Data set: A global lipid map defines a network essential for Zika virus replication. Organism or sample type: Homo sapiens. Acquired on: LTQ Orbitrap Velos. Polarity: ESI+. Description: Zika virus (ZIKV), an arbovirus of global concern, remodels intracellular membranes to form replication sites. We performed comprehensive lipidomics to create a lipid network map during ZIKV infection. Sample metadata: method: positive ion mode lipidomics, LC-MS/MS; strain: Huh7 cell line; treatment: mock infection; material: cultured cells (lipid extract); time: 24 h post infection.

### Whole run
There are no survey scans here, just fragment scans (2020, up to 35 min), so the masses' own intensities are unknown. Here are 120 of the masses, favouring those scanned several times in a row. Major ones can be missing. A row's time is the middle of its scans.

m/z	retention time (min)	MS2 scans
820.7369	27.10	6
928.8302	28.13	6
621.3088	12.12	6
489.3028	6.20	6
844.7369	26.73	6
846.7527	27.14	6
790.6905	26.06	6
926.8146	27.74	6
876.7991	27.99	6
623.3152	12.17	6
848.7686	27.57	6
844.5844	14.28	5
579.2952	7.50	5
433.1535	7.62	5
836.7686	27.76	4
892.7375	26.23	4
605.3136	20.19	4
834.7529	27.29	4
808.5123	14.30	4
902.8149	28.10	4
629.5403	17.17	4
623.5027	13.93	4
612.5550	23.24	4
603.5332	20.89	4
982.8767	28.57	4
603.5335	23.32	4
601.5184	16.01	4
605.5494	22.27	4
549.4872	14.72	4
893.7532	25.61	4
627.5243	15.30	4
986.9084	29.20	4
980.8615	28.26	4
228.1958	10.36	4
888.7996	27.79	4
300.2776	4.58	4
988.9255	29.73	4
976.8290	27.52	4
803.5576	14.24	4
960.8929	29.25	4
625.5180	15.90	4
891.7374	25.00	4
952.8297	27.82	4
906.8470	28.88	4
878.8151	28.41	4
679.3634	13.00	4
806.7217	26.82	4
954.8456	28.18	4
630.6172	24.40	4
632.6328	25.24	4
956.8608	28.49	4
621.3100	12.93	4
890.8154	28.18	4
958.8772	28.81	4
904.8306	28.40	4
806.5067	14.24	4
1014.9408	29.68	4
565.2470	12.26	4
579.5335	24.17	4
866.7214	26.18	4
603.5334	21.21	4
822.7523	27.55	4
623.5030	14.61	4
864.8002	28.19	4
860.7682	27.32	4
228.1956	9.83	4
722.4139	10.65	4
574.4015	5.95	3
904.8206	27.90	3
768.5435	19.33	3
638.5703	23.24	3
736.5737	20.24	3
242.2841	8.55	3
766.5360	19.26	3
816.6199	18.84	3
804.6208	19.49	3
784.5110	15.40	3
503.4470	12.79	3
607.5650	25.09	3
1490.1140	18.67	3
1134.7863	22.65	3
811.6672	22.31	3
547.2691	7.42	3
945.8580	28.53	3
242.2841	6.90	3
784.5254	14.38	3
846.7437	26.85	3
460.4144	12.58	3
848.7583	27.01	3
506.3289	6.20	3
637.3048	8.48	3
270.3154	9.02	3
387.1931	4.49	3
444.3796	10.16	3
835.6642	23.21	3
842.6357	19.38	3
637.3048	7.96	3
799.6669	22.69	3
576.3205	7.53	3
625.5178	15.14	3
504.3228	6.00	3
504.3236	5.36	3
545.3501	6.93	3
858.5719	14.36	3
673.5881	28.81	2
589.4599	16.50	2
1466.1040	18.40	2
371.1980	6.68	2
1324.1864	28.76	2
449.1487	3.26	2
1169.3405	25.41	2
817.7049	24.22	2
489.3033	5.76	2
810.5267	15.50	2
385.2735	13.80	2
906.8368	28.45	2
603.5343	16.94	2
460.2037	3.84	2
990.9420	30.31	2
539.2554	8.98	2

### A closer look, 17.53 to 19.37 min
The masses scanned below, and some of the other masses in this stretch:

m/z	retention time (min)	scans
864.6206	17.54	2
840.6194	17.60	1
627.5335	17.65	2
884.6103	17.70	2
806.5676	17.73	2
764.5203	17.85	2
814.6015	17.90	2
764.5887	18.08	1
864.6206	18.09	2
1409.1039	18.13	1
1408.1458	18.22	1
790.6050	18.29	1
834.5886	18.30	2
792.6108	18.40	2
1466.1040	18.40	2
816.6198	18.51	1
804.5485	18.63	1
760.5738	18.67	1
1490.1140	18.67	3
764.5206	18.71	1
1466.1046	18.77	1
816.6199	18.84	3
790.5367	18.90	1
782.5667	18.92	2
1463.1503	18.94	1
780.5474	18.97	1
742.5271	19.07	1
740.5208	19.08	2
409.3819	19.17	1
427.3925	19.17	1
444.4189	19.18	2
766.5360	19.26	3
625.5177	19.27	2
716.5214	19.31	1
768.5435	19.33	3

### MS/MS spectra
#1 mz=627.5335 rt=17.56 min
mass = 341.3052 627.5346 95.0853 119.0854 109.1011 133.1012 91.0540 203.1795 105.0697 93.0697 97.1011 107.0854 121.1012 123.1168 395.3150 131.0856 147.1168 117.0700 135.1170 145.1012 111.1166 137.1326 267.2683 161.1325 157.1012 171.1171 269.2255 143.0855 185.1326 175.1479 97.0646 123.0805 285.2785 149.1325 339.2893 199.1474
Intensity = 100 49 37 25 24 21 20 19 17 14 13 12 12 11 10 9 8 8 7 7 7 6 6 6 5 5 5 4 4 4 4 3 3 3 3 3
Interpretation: Tentative composition C41H71O4+.
Peaks:
- m/z 91.0540 C7H7+
- m/z 93.0697 C7H9+
- m/z 95.0853 C7H11+
- m/z 97.1011 C7H13+
- m/z 105.0697 C8H9+
- m/z 107.0854 C8H11+
- m/z 109.1011 C8H13+
- m/z 111.1166 C8H15+
- m/z 117.0700 C9H9+
- m/z 119.0854 C9H11+
- m/z 121.1012 C9H13+
- m/z 123.1168 C9H15+
- m/z 131.0856 C10H11+
- m/z 133.1012 C10H13+
- m/z 135.1170 C10H15+
- m/z 137.1326 C10H17+
- m/z 143.0855 C11H11+
- m/z 145.1012 C11H13+
- m/z 147.1168 C11H15+
- m/z 157.1012 C12H13+
- m/z 161.1325 C12H17+
- m/z 171.1171 C13H15+
- m/z 175.1479 C13H19+
- m/z 185.1326 C14H17+
- m/z 203.1795 C15H23+
- m/z 267.2683 C18H35O+
- m/z 269.2255 C20H29+
- m/z 341.3052 C21H41O3+
- m/z 395.3150 C24H43O4+
- m/z 627.5346 precursor

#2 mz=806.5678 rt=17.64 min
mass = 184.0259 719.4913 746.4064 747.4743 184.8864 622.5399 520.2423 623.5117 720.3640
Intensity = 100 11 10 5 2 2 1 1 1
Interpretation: Tentative composition C46H81NO8P+. A better scan would help confirm this. Much of the strong signal is not assigned to this ion.

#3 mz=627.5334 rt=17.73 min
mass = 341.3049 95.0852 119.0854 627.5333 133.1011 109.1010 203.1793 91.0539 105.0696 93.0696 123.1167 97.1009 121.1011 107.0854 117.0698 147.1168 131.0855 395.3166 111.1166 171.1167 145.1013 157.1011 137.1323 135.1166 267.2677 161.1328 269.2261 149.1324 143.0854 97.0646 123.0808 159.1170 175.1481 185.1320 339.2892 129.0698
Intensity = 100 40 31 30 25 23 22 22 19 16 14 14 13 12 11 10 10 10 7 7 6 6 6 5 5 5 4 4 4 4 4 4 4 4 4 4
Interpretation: Tentative composition C41H71O4+.
Peaks:
- m/z 91.0539 C7H7+
- m/z 93.0696 C7H9+
- m/z 95.0852 C7H11+
- m/z 97.0646 C6H9O+
- m/z 97.1009 C7H13+
- m/z 105.0696 C8H9+
- m/z 107.0854 C8H11+
- m/z 109.1010 C8H13+
- m/z 111.1166 C8H15+
- m/z 117.0698 C9H9+
- m/z 119.0854 C9H11+
- m/z 121.1011 C9H13+
- m/z 123.0808 C8H11O+
- m/z 123.1167 C9H15+
- m/z 131.0855 C10H11+
- m/z 133.1011 C10H13+
- m/z 135.1166 C10H15+
- m/z 137.1323 C10H17+
- m/z 143.0854 C11H11+
- m/z 145.1013 C11H13+
- m/z 147.1168 C11H15+
- m/z 149.1324 C11H17+
- m/z 157.1011 C12H13+
- m/z 161.1328 C12H17+
- m/z 171.1167 C13H15+
- m/z 203.1793 C15H23+
- m/z 267.2677 C18H35O+
- m/z 269.2261 C20H29+
- m/z 341.3049 C21H41O3+
- m/z 395.3166 C24H43O4+
- m/z 627.5333 precursor

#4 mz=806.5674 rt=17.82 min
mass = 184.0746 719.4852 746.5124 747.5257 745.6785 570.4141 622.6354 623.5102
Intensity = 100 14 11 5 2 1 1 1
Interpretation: Fragments are those of a phosphatidylcholine. Mass fits PC 38:6, C46H80NO8P, as [M+H]+.
Peaks:
- m/z 184.0746 C12H10NO+
- m/z 719.4852 C41H70NO7P+•
- m/z 746.5124 C43H73NO7P+

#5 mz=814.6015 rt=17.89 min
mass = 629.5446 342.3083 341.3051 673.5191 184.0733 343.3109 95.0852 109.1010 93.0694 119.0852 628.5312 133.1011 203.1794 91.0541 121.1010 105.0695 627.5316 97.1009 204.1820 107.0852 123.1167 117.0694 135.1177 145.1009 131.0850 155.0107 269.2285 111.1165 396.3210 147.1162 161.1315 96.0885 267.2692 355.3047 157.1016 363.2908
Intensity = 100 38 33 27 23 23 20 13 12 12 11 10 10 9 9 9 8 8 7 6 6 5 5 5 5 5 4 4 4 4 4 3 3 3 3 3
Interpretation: Low-mass fragments fit 145.1009 C11H13+, 133.1011 C10H13+, 131.0850 C10H11+, 123.1167 C9H15+, 121.1010 C9H13+, 119.0852 C9H11+, 117.0694 C9H9+, 109.1010 C8H13+, 107.0852 C8H11+, 105.0695 C8H9+, 97.1009 C7H13+, 95.0852 C7H11+, 93.0694 C7H9+, 91.0541 C7H7+. Formula: undetermined. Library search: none.

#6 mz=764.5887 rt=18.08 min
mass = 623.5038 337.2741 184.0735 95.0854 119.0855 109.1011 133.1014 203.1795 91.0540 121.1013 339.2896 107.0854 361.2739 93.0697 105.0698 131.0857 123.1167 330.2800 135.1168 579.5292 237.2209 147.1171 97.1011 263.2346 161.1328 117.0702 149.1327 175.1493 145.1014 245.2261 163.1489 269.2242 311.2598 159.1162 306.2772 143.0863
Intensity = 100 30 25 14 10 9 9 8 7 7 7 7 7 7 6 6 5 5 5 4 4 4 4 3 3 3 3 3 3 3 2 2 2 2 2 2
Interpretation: Low-mass fragments fit 135.1168 C10H15+, 133.1014 C10H13+, 131.0857 C10H11+, 123.1167 C9H15+, 121.1013 C9H13+, 119.0855 C9H11+, 109.1011 C8H13+, 107.0854 C8H11+, 105.0698 C8H9+, 95.0854 C7H11+, 93.0697 C7H9+, 91.0540 C7H7+. Formula: undetermined. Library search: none.

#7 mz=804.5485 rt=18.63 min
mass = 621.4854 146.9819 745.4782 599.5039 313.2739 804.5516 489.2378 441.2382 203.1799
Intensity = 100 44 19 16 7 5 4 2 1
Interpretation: Likely formula C44H80NO8P ([M+Na]+, ion C44H80NNaO8P+). Class: Glycerophospholipids.
Peaks:
- m/z 146.9819 C2H5NaO4P+
- m/z 313.2739 C19H37O3+
- m/z 489.2378 C25H39NaO6P+
- m/z 599.5039 C39H67O4+
- m/z 745.4782 C41H71NaO8P+
- m/z 804.5516 precursor

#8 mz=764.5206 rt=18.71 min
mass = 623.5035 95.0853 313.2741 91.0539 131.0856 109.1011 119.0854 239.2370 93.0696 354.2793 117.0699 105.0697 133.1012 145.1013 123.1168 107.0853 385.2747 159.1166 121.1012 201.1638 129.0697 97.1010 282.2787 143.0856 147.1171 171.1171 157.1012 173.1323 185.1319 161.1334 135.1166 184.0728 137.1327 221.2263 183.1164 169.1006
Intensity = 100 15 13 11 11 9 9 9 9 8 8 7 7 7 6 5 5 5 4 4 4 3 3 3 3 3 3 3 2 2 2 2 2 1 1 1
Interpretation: [M+H]+ of PE 38:6, C43H74NO8P (rule-based lipid annotation). Sum composition; the individual chains are not resolved.
Peaks:
- m/z 91.0539 C7H7+
- m/z 93.0696 C7H9+
- m/z 95.0853 C7H11+
- m/z 105.0697 C8H9+
- m/z 107.0853 C8H11+
- m/z 109.1011 C8H13+
- m/z 117.0699 C9H9+
- m/z 119.0854 C9H11+
- m/z 123.1168 C9H15+
- m/z 131.0856 C10H11+
- m/z 133.1012 C10H13+
- m/z 145.1013 C11H13+
- m/z 159.1166 C12H15+
- m/z 239.2370 C16H31O+
- m/z 313.2741 C19H37O3+
- m/z 354.2793 C24H36NO+
- m/z 385.2747 C25H37O3+
- m/z 623.5035 C41H67O4+

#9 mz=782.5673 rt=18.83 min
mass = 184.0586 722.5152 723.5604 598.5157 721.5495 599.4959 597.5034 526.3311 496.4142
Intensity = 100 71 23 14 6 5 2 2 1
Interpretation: Tentative composition C44H81NO8P+. A better scan would help confirm this.

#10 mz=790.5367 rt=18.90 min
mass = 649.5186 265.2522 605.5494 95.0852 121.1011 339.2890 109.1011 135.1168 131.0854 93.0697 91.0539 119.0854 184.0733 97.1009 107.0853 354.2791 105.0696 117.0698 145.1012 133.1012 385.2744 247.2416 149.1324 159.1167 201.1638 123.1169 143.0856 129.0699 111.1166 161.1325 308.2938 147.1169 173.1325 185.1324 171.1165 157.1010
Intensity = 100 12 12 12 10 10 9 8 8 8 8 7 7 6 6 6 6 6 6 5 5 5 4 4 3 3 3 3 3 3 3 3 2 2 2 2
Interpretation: Composition C45H77NO8P+; not identified further. Class: Glycerophospholipids.
Peaks:
- m/z 91.0539 C7H7+
- m/z 93.0697 C7H9+
- m/z 95.0852 C7H11+
- m/z 97.1009 C7H13+
- m/z 105.0696 C8H9+
- m/z 107.0853 C8H11+
- m/z 109.1011 C8H13+
- m/z 117.0698 C9H9+
- m/z 119.0854 C9H11+
- m/z 121.1011 C9H13+
- m/z 131.0854 C10H11+
- m/z 133.1012 C10H13+
- m/z 135.1168 C10H15+
- m/z 145.1012 C11H13+
- m/z 149.1324 C11H17+
- m/z 184.0733 C5H15NO4P+
- m/z 247.2416 C18H31+
- m/z 265.2522 C18H33O+
- m/z 339.2890 C21H39O3+
- m/z 354.2791 C24H36NO+
- m/z 385.2744 C25H37O3+
- m/z 605.5494 C39H73O4+
- m/z 649.5186 C43H69O4+

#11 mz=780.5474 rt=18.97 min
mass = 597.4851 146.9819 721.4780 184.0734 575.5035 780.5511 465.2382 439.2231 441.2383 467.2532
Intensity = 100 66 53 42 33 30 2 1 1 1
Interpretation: Likely formula C42H80NO8P ([M+Na]+, ion C42H80NNaO8P+). Class: Glycerophospholipids.
Peaks:
- m/z 146.9819 C2H5NaO4P+
- m/z 575.5035 C37H67O4+
- m/z 721.4780 C39H71NaO8P+
- m/z 780.5511 precursor

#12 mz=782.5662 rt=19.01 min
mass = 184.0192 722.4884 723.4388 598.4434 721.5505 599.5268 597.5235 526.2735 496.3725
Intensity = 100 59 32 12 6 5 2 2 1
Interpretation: Tentative composition C44H81NO8P+. A better scan would help confirm this. Much of the strong signal is not assigned to this ion.

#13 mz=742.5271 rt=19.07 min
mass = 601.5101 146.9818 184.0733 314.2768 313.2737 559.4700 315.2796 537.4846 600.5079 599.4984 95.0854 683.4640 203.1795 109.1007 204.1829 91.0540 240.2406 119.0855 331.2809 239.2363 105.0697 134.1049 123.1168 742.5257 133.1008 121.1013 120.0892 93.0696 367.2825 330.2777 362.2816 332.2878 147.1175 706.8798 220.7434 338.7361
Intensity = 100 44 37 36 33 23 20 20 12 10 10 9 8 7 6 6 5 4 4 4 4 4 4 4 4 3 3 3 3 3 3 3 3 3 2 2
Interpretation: Tentative composition C41H75NO8P+. Class: Glycerophospholipids. The selected precursor is its M+2 isotope peak.

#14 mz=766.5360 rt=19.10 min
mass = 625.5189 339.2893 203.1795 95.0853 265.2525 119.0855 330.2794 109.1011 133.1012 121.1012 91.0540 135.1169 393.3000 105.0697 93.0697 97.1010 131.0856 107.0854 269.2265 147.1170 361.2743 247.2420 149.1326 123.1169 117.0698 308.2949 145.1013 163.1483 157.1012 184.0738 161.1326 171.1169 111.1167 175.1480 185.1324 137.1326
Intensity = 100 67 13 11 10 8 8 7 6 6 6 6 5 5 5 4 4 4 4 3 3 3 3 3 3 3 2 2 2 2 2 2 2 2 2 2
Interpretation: Level 3: PE 38:5 | C43H76NO8P | [M+H]+.
Peaks:
- m/z 91.0540 C7H7+
- m/z 93.0697 C7H9+
- m/z 95.0853 C7H11+
- m/z 97.1010 C7H13+
- m/z 105.0697 C8H9+
- m/z 109.1011 C8H13+
- m/z 119.0855 C9H11+
- m/z 121.1012 C9H13+
- m/z 133.1012 C10H13+
- m/z 135.1169 C10H15+
- m/z 203.1795 C15H23+
- m/z 265.2525 C18H33O+
- m/z 330.2794 C22H36NO+
- m/z 339.2893 C21H39O3+
- m/z 393.3000 C24H41O4+
- m/z 625.5189 C41H69O4+

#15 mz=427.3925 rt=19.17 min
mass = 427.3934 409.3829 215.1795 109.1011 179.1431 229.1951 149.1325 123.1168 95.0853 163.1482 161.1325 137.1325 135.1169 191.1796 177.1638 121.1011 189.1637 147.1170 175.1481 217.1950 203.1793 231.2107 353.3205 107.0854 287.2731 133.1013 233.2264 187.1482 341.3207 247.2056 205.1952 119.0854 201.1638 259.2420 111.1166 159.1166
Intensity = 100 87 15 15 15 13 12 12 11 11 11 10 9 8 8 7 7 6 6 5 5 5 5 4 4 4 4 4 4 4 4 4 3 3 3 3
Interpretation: Likely formula C30H50O ([M+H]+, ion C30H51O+). Class: Prenol lipids.
Structure candidates for C30H50O [M+H]+, most likely first:
- obtusifoliol, C=C(CCC(C)C1CCC2(C)C3=C(CCC12C)C1(C)CCC(O)C(C)C1CC3)C(C)C 0.12
- cycloartenol, CC(C)=CCCC(C)C1CCC2(C)C3CCC4C(C)(C)C(O)CCC45CC35CCC12C 0.07
- lanosterol, CC(C)=CCCC(C)C1CCC2(C)C3=C(CCC12C)C1(C)CCC(O)C(C)(C)C1CC3 0.06
- Citrostadienol, CC=C(CCC(C)C1CCC2C3=CCC4C(C)C(O)CCC4(C)C3CCC21C)C(C)C 0.06
- C=C(CCC=C(C)CCC=C(C)C)C1CCC2C1(C)CCC1C(C)(C)C(O)CCC12C 0.04
- something else 0.65
Peaks:
- m/z 95.0853 C7H11+
- m/z 107.0854 C8H11+
- m/z 109.1011 C8H13+
- m/z 119.0854 C9H11+
- m/z 121.1011 C9H13+
- m/z 123.1168 C9H15+
- m/z 133.1013 C10H13+
- m/z 135.1169 C10H15+
- m/z 137.1325 C10H17+
- m/z 147.1170 C11H15+
- m/z 149.1325 C11H17+
- m/z 161.1325 C12H17+
- m/z 163.1482 C12H19+
- m/z 175.1481 C13H19+
- m/z 177.1638 C13H21+
- m/z 179.1431 C12H19O+
- m/z 187.1482 C14H19+
- m/z 189.1637 C14H21+
- m/z 191.1796 C14H23+
- m/z 203.1793 C15H23+
- m/z 205.1952 C15H25+
- m/z 215.1795 C16H23+
- m/z 217.1950 C16H25+
- m/z 229.1951 C17H25+
- m/z 231.2107 C17H27+
- m/z 233.2264 C17H29+
- m/z 247.2056 C17H27O+
- m/z 287.2731 C21H35+
- m/z 341.3207 C25H41+
- m/z 353.3205 C26H41+
- m/z 409.3829 C30H49+
- m/z 427.3934 precursor

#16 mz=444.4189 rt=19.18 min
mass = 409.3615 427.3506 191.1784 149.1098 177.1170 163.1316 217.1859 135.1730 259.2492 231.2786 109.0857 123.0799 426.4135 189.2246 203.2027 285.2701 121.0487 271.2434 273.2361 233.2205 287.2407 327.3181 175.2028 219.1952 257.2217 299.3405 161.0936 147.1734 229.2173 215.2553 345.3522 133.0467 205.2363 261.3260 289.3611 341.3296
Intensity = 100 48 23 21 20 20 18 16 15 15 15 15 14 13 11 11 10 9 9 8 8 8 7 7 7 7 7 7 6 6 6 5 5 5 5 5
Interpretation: Appears at about the same time as scan 15, and together they fit one molecule, C30H50O, as [M+H]+ there and [M+NH4]+ here. So this ion is probably C30H54NO+.

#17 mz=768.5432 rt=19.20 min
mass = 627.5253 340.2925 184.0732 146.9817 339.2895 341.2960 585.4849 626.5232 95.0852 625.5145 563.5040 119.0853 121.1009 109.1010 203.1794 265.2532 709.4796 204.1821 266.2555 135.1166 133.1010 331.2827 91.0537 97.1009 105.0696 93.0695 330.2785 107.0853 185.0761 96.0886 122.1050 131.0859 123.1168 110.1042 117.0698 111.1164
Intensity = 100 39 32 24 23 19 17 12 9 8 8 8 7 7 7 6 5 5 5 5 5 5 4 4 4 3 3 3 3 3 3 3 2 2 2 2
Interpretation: Tentative composition C43H77NO8P+. Class: Glycerophospholipids. The selected precursor is its M+2 isotope peak.

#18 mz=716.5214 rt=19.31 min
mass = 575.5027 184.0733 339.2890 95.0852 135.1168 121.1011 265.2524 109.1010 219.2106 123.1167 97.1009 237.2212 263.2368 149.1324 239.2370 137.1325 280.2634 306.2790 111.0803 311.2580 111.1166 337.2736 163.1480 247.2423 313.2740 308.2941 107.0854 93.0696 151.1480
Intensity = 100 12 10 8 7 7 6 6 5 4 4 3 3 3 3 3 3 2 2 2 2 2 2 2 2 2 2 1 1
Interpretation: Composition C39H75NO8P+; not identified further. Class: Glycerophospholipids.
Peaks:
- m/z 95.0852 C7H11+
- m/z 109.1010 C8H13+
- m/z 121.1011 C9H13+
- m/z 123.1167 C9H15+
- m/z 135.1168 C10H15+
- m/z 184.0733 C5H15NO4P+
- m/z 219.2106 C16H27+
- m/z 265.2524 C18H33O+
- m/z 339.2890 C21H39O3+
- m/z 575.5027 C37H67O4+

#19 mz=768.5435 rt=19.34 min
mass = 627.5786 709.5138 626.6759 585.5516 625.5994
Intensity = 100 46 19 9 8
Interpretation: Tentative composition C43H77NO8P+. The selected precursor is its M+2 isotope peak.

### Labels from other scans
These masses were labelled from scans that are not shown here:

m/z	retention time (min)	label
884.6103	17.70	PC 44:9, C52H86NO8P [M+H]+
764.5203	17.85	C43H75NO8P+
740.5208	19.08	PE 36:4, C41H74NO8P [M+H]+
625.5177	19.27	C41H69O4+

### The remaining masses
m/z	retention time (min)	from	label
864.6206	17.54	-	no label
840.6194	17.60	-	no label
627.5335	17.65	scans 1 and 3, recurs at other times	tentatively C41H71O4+ (perhaps background, or a peak's tail)
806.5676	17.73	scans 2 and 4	PC 38:6, C46H80NO8P [M+H]+
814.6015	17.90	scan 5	no label
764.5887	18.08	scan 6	no label
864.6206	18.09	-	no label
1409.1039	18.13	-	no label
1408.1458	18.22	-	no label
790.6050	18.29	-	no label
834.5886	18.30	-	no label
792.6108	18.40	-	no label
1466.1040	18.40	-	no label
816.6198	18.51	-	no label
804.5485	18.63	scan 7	probably C44H80NO8P [M+Na]+
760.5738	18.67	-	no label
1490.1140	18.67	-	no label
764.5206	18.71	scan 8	PE 38:6, C43H74NO8P [M+H]+
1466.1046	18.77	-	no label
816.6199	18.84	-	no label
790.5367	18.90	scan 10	C45H77NO8P+
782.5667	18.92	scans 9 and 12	tentatively C44H81NO8P+
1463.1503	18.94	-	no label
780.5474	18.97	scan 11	probably C42H80NO8P [M+Na]+
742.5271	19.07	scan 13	perhaps an isotope peak of C41H75NO8P+
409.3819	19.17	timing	probably [M+H-H2O]+ of the molecule that gives 427.3925 (C30H50O)
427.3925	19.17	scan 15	probably C30H50O [M+H]+
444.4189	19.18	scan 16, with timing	probably [M+NH4]+ of the molecule that gives 427.3925 (C30H50O)
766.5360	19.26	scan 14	PE 38:5, C43H76NO8P [M+H]+
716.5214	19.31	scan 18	C39H75NO8P+
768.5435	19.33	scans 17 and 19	perhaps an isotope peak of C43H77NO8P+

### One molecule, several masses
- At 19.17 min, 3 masses probably come from one molecule, C30H50O: 427.3925 [M+H]+, 444.4189 [M+NH4]+ and 409.3819 [M+H-H2O]+.